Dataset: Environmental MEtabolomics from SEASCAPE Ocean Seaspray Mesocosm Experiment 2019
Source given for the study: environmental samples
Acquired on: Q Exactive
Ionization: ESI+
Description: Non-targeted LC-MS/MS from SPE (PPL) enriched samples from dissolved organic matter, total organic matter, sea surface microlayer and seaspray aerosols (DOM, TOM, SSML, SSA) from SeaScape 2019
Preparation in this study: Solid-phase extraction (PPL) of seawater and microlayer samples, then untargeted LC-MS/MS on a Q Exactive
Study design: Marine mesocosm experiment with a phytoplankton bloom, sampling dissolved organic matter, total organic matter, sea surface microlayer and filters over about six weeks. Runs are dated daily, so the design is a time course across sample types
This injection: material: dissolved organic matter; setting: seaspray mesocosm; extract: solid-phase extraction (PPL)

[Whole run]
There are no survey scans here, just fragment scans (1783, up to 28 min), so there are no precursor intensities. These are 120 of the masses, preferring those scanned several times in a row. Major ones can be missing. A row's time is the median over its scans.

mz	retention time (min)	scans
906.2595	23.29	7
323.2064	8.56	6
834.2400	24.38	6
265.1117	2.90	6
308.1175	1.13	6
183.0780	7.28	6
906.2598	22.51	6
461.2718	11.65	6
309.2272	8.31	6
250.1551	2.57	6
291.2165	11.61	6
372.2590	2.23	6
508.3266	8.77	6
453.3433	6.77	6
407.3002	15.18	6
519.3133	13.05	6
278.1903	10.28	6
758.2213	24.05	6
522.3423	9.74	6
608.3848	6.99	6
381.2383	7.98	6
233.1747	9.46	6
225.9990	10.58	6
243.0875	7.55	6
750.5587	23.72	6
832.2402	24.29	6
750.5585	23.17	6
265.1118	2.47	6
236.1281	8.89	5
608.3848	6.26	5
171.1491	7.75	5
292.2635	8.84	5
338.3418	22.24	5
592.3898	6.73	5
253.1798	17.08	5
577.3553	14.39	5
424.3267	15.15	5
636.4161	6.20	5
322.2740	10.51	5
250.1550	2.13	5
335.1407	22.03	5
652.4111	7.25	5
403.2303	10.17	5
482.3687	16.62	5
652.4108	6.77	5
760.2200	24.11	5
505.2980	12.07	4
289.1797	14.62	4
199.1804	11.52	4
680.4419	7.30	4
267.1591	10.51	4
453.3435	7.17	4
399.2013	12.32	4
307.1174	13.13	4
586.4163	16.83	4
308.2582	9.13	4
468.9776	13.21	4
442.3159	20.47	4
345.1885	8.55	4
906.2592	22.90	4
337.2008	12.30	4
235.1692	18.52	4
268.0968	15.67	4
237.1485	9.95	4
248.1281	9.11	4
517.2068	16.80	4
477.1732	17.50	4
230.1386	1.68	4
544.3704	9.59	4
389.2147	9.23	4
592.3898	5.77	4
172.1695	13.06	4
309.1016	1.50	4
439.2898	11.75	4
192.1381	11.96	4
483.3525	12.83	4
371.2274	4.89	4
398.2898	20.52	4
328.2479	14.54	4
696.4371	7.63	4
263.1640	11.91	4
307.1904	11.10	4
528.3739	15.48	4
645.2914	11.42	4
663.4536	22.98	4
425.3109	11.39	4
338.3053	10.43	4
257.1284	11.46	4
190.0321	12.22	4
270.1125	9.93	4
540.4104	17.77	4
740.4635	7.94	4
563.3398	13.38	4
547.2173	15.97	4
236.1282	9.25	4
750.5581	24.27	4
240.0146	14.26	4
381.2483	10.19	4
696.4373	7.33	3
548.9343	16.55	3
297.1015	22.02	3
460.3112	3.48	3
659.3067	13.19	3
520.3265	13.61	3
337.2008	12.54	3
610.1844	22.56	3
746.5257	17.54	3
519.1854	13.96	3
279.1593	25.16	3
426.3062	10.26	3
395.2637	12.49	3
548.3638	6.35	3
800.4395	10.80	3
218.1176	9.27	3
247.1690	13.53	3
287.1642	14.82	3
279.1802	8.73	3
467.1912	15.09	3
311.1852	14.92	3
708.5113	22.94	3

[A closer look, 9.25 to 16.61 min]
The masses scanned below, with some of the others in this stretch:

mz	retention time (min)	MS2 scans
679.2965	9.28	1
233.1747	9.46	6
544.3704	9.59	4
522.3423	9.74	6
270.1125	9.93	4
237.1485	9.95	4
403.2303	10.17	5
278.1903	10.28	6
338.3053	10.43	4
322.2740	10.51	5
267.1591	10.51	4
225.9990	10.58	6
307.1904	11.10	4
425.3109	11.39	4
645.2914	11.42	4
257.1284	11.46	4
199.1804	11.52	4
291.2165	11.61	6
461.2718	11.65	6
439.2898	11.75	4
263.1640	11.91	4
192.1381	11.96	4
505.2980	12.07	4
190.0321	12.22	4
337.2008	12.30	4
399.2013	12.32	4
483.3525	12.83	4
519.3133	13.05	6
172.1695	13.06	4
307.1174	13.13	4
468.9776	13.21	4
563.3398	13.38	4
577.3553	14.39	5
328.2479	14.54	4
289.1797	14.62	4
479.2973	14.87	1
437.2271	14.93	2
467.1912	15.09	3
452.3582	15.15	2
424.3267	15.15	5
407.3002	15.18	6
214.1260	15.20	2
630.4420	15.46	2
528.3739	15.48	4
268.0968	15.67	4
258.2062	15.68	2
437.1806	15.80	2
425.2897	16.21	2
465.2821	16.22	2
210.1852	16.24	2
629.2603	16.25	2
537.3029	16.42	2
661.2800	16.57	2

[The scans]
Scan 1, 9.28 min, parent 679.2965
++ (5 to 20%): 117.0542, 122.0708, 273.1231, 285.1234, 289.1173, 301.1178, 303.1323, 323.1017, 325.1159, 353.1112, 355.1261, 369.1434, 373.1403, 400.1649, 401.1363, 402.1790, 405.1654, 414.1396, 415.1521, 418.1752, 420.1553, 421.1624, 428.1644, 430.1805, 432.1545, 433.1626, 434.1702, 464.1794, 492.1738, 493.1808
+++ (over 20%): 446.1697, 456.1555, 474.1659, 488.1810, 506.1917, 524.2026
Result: Fragments with one fitting formula: 122.0708 C6H8N3+, 117.0542 C5H9O3+.

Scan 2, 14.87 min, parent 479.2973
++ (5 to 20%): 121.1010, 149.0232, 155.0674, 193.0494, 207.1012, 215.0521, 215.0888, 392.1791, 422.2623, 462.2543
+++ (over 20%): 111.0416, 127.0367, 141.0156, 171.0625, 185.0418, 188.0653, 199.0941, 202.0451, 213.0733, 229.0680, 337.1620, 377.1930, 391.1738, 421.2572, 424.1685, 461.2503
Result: Ion formula probably C25H44NaO7+. (p = 0.51).
Assigned peaks: 377.1930 C19H30NaO6+; 337.1620 C16H26NaO6+; 229.0680 C8H14NaO6+; 215.0888 C8H16NaO5+; 215.0521 C7H12NaO6+; 213.0733 C8H14NaO5+; 207.1012 C12H15O3+; 199.0941 C8H16NaO4+; 193.0494 C10H9O4+; 185.0418 C6H10NaO5+; 171.0625 C6H12NaO4+; 155.0674 C6H12NaO3+; 149.0232 C8H5O3+; 141.0156 C4H6NaO4+; 127.0367 C4H8NaO3+; 121.1010 C9H13+; 111.0416 C4H8NaO2+

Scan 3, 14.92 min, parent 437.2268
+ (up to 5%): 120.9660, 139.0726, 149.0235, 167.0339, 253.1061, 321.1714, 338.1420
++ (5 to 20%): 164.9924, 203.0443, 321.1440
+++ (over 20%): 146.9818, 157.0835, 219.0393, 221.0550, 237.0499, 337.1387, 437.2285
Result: Likely formula C18H39O8P ([M+Na]+, ion C18H39NaO8P+). (p = 0.97). Class: Organic phosphoric acids and derivatives.
Candidates for C18H39O8P [M+Na]+, with the chance of each: bis(2-butoxyethyl) 2-(4-hydroxybutoxy)ethyl phosphate, CCCCOCCOP(=O)(OCCOCCCC)OCCOCCCCO: 36%; bis(2-butoxyethyl) 2-(3-hydroxybutoxy)ethyl phosphate, CCCCOCCOP(=O)(OCCOCCCC)OCCOCCC(C)O: 25%; bis(2-butoxyethyl) 2-(2-hydroxybutoxy)ethyl phosphate, CCCCOCCOP(=O)(OCCOCCCC)OCCOCC(O)CC (in silico): 4%; not listed: 35%
Assigned peaks: 437.2285 C18H39NaO8P+ precursor; 337.1387 C12H27NaO7P+; 321.1440 C12H27NaO6P+; 237.0499 C6H15NaO6P+; 221.0550 C6H15NaO5P+; 219.0393 C6H13NaO5P+; 203.0443 C6H13NaO4P+; 164.9924 C2H7NaO5P+; 157.0835 C6H14NaO3+; 149.0235 C8H5O3+; 146.9818 C2H5NaO4P+

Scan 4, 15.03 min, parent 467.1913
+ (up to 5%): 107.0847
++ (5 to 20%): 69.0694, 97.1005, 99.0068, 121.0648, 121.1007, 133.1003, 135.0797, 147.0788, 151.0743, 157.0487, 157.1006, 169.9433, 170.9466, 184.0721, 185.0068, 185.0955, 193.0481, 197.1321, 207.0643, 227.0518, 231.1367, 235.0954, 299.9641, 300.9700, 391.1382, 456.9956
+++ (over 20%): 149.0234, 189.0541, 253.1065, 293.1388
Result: Composition C23H31O10+; not identified further. (p = 0.95).
Assigned peaks: 391.1382 C20H23O8+; 293.1388 C16H21O5+; 253.1065 C13H17O5+; 235.0954 C13H15O4+; 207.0643 C11H11O4+; 197.1321 C15H17+; 189.0541 C11H9O3+; 185.0955 C13H13O+; 157.1006 C12H13+; 157.0487 C7H9O4+; 151.0743 C9H11O2+; 149.0234 C8H5O3+; 135.0797 C9H11O+; 133.1003 C10H13+; 121.1007 C9H13+; 121.0648 C8H9O+; 107.0847 C8H11+; 99.0068 C4H3O3+; 97.1005 C7H13+; 69.0694 C5H9+

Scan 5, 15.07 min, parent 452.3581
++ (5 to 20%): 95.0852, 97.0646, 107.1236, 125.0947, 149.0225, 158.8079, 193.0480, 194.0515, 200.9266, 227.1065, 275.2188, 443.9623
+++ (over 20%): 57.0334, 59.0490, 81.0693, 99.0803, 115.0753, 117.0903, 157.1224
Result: Likely formula C23H46O7 ([M+NH4]+, ion C23H50NO7+). (p = 0.92). Class: Organooxygen compounds.
Assigned peaks: 157.1224 C9H17O2+; 117.0903 C6H13O2+; 115.0753 C6H11O2+; 99.0803 C6H11O+; 97.0646 C6H9O+; 95.0852 C7H11+; 81.0693 C6H9+; 59.0490 C3H7O+; 57.0334 C3H5O+

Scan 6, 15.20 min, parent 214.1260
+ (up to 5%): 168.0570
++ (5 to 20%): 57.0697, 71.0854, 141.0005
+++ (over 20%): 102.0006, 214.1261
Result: [M+H]+ of C11H19NOS: Octhilinone, CCCCCCCCn1sccc1=O. (p = 0.91). Class: Heteroaromatic compounds.
Candidates for C11H19NOS [M+H]+, with the chance of each: Octhilinone, CCCCCCCCn1sccc1=O: 91%; not listed: 9%
Assigned peaks: 214.1261 C11H20NOS+ precursor; 102.0006 C3H4NOS+; 71.0854 C5H11+ (*CCCCC); 57.0697 C4H9+ (*CCCC)

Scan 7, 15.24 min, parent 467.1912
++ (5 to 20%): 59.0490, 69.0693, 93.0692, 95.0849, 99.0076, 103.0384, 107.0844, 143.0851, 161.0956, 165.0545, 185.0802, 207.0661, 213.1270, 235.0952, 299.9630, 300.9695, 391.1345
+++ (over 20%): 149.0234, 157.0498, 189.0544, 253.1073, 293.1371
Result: Composition C23H31O10+; not identified further. (p = 0.95).
Assigned peaks: 293.1371 C16H21O5+; 253.1073 C13H17O5+; 235.0952 C13H15O4+; 213.1270 C15H17O+; 189.0544 C11H9O3+; 185.0802 C9H13O4+; 165.0545 C9H9O3+; 161.0956 C11H13O+; 157.0498 C7H9O4+; 149.0234 C8H5O3+; 143.0851 C11H11+; 103.0384 C4H7O3+; 99.0076 C4H3O3+; 95.0849 C7H11+; 93.0692 C7H9+; 69.0693 C5H9+; 59.0490 C3H7O+

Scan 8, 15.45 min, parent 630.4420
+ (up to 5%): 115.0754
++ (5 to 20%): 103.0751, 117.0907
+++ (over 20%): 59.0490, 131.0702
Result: Likely formula C30H60O12 ([M+NH4]+, ion C30H64NO12+). (p = 0.96).
Candidates for C30H60O12 [M+NH4]+, with the chance of each: CC(O)COC(C)COC(C)COC(C)COC(C)COC(C)COC(C)COC(C)COC(C)COC(C)C(=O)O (in silico): 11%; CC(O)COC(C)COC(C)COC(C)COC(C)COC(C)COC(C)COC(C)COC(C)COCCC(=O)O: 4%; not listed: 85%
Assigned peaks: 131.0702 C6H11O3+; 117.0907 C6H13O2+; 103.0751 C5H11O2+; 59.0490 C3H7O+

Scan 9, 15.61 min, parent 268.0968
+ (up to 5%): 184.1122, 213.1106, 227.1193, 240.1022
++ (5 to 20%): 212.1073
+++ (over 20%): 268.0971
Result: Composition C16H14NO3+; not identified further. (p = 0.99). Class: Coumarins and derivatives.
Assigned peaks: 268.0971 C16H14NO3+ precursor; 240.1022 C15H14NO2+; 212.1073 C14H14NO+; 184.1122 C13H14N+

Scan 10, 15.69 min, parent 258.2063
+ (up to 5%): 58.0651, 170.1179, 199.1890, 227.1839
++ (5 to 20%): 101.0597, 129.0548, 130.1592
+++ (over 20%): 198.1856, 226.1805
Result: Likely formula C14H27NO3 ([M+H]+, ion C14H28NO3+). (p = 1.00). Class: Fatty Acyls.
Candidates for C14H27NO3 [M+H]+, with the chance of each: CCCCN(CCCC)C(=O)CCCC(=O)OC (in silico): 19%; not listed: 81%
Assigned peaks: 226.1805 C13H24NO2+; 198.1856 C12H24NO+; 170.1179 C9H16NO2+; 130.1592 C8H20N+; 129.0548 C6H9O3+; 101.0597 C5H9O2+

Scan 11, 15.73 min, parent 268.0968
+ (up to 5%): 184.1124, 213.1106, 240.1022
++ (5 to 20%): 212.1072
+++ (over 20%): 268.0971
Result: Composition C16H14NO3+; not identified further. (p = 0.99). Class: Coumarins and derivatives.
Assigned peaks: 268.0971 C16H14NO3+ precursor; 240.1022 C15H14NO2+; 212.1072 C14H14NO+; 184.1124 C13H14N+

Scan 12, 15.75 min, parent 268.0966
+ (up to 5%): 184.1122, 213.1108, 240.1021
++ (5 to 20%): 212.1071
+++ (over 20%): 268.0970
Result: Composition C16H14NO3+; not identified further. (p = 0.99). Class: Coumarins and derivatives.
Assigned peaks: 268.0970 C16H14NO3+ precursor; 240.1021 C15H14NO2+; 212.1071 C14H14NO+; 184.1122 C13H14N+

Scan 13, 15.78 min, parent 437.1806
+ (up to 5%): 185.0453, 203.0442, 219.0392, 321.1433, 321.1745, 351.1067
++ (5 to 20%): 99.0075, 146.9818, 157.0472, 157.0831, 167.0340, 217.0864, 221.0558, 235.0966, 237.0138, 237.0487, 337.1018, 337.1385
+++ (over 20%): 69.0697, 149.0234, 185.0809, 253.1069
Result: Composition C22H29O9+; not identified further. (p = 0.94).
Candidates for C22H28O9 [M+H]+, with the chance of each: CC(C)(CO)COC(=O)c1ccc(C(=O)OCC(C)(C)COC(=O)C=CC(=O)O)cc1 (in silico): 13%; not listed: 87%
Assigned peaks: 253.1069 C13H17O5+; 235.0966 C13H15O4+; 217.0864 C13H13O3+; 185.0809 C9H13O4+; 167.0340 C8H7O4+; 149.0234 C8H5O3+; 99.0075 C4H3O3+; 69.0697 C5H9+

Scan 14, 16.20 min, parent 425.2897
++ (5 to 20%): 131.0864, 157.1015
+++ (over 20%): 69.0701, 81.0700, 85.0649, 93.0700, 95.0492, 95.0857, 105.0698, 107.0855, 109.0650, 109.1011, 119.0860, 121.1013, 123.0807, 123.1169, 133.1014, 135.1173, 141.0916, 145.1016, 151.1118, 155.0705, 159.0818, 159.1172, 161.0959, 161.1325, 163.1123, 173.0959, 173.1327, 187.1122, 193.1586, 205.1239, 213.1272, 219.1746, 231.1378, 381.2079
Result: Composition C24H41O6+; not identified further. (p = 0.91).
Assigned peaks: 231.1378 C15H19O2+; 219.1746 C15H23O+; 213.1272 C15H17O+; 193.1586 C13H21O+; 187.1122 C13H15O+; 173.1327 C13H17+; 173.0959 C12H13O+; 163.1123 C11H15O+; 161.1325 C12H17+; 161.0959 C11H13O+; 159.1172 C12H15+; 157.1015 C12H13+; 155.0705 C8H11O3+; 151.1118 C10H15O+; 145.1016 C11H13+; 141.0916 C8H13O2+; 135.1173 C10H15+; 133.1014 C10H13+; 123.1169 C9H15+; 123.0807 C8H11O+; 121.1013 C9H13+; 119.0860 C9H11+; 109.1011 C8H13+; 109.0650 C7H9O+; 107.0855 C8H11+; 105.0698 C8H9+; 95.0857 C7H11+; 95.0492 C6H7O+; 93.0700 C7H9+; 85.0649 C5H9O+; 81.0700 C6H9+; 69.0701 C5H9+

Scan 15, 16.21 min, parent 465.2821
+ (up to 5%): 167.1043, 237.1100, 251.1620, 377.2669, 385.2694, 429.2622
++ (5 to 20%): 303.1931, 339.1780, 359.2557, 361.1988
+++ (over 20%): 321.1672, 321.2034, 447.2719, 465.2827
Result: Likely formula C24H42O7 ([M+Na]+, ion C24H42NaO7+). (p = 0.98).
Assigned peaks: 465.2827 C24H42NaO7+ precursor; 447.2719 C24H40NaO6+; 377.2669 C21H38NaO4+; 361.1988 C19H30NaO5+; 359.2557 C21H36NaO3+; 339.1780 C16H28NaO6+; 321.2034 C17H30NaO4+; 321.1672 C16H26NaO5+; 303.1931 C17H28NaO3+; 237.1100 C11H18NaO4+

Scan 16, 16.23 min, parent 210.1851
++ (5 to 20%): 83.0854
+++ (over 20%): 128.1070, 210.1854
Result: Likely formula C13H23NO ([M+H]+, ion C13H24NO+). (p = 0.97).
Candidates for C13H23NO [M+H]+, with the chance of each: N,N-dicyclohexylformamide, O=CN(C1CCCCC1)C1CCCCC1: 40%; N-cyclohexylcyclohexanecarboxamide, O=C(NC1CCCCC1)C1CCCCC1: 7%; not listed: 53%
Assigned peaks: 210.1854 C13H24NO+ precursor; 128.1070 C7H14NO+; 83.0854 C6H11+

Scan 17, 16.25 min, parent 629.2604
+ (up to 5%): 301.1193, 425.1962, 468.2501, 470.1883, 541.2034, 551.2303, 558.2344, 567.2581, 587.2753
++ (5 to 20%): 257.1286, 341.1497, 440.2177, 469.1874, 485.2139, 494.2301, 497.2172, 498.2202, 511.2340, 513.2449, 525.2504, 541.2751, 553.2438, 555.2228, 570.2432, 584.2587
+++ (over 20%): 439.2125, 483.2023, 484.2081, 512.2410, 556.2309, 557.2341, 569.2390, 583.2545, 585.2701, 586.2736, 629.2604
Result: Likely formula C34H36N4O8 ([M+H]+, ion C34H37N4O8+). (p = 0.98). Class: Tetrapyrroles and derivatives.
Assigned peaks: 629.2604 C34H37N4O8+ precursor; 585.2701 C33H37N4O6+; 583.2545 C33H35N4O6+; 569.2390 C32H33N4O6+; 555.2228 C31H31N4O6+; 553.2438 C32H33N4O5+; 511.2340 C30H31N4O4+; 497.2172 C29H29N4O4+; 484.2081 C25H30N3O7+; 483.2023 C28H27N4O4+; 469.1874 C27H25N4O4+; 439.2125 C27H27N4O2+; 341.1497 C19H21N2O4+; 257.1286 C15H17N2O2+

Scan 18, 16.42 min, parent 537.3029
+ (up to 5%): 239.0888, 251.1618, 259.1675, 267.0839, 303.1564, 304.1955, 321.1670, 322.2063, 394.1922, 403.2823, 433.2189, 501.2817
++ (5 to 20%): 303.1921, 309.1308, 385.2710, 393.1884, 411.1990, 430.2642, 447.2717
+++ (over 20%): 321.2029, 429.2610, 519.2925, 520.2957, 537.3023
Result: Likely formula C27H46O9 ([M+Na]+, ion C27H46NaO9+). (p = 0.98).
Assigned peaks: 537.3023 C27H46NaO9+ precursor; 519.2925 C27H44NaO8+; 447.2717 C24H40NaO6+; 429.2610 C24H38NaO5+; 411.1990 C19H32NaO8+; 393.1884 C19H30NaO7+; 385.2710 C23H38NaO3+; 321.2029 C17H30NaO4+; 309.1308 C14H22NaO6+; 303.1921 C17H28NaO3+; 239.0888 C10H16NaO5+

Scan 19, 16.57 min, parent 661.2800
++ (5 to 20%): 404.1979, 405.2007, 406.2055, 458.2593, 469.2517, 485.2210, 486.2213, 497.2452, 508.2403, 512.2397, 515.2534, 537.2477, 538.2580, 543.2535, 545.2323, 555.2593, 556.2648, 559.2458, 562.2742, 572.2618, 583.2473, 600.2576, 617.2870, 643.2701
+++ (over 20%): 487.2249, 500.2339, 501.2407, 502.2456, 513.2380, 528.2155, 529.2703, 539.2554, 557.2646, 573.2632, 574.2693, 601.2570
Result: Losses from the precursor: C2H4O2 to 601.2570. Candidate ion formulas, none certain: C33H45N2O10S+, score 0.09.

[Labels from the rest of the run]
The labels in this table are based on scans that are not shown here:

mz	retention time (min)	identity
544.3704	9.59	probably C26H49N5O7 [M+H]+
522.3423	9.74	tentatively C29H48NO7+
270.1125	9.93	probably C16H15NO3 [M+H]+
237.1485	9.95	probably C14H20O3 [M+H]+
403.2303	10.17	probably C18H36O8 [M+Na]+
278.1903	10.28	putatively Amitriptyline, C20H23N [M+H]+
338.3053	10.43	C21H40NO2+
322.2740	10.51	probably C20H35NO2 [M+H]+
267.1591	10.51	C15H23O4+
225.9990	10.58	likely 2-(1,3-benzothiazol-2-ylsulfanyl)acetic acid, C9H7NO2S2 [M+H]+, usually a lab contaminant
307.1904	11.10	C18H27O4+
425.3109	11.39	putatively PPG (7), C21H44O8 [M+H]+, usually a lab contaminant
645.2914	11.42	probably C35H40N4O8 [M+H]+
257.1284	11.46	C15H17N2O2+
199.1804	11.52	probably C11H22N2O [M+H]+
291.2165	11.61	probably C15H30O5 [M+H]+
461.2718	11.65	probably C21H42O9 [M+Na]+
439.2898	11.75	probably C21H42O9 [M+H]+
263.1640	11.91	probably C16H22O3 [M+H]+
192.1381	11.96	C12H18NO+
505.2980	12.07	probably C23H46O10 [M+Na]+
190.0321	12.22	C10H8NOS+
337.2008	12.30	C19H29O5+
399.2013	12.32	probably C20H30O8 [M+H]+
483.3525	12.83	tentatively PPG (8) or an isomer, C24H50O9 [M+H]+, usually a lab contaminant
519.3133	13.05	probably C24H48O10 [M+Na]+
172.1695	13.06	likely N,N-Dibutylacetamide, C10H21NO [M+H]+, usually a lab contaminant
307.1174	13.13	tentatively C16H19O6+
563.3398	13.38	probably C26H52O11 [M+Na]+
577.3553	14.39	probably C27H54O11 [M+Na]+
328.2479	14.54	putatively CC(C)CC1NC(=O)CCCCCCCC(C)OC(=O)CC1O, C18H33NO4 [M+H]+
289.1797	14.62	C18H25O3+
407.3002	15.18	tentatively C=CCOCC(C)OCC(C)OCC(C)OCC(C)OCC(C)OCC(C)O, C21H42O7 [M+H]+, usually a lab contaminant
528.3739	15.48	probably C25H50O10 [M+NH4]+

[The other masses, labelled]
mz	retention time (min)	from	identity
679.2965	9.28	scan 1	unknown
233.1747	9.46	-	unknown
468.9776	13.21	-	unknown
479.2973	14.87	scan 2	tentatively C25H44NaO7+
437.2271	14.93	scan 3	probably C18H39O8P [M+Na]+
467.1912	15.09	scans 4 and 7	C23H31O10+
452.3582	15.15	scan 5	probably C23H46O7 [M+NH4]+
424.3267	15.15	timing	probably [M+NH4]+ of the molecule that gives 407.3002 (tentatively C=CCOCC(C)OCC(C)OCC(C)OCC(C)OCC(C)OCC(C)O), usually a lab contaminant
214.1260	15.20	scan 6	Octhilinone, C11H19NOS [M+H]+, usually a lab contaminant
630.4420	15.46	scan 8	probably C30H60O12 [M+NH4]+
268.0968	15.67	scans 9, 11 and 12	C16H14NO3+
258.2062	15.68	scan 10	probably C14H27NO3 [M+H]+
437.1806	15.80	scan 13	C22H29O9+
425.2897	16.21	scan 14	C24H41O6+
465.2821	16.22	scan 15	probably C24H42O7 [M+Na]+
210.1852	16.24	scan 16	probably C13H23NO [M+H]+
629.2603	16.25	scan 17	probably C34H36N4O8 [M+H]+
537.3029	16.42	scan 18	probably C27H46O9 [M+Na]+
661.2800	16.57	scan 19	unknown

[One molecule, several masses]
- At 15.18 min, 2 masses probably come from one molecule, tentatively C=CCOCC(C)OCC(C)OCC(C)OCC(C)OCC(C)OCC(C)O (C21H42O7), usually a lab contaminant: 407.3002 [M+H]+ and 424.3267 [M+NH4]+.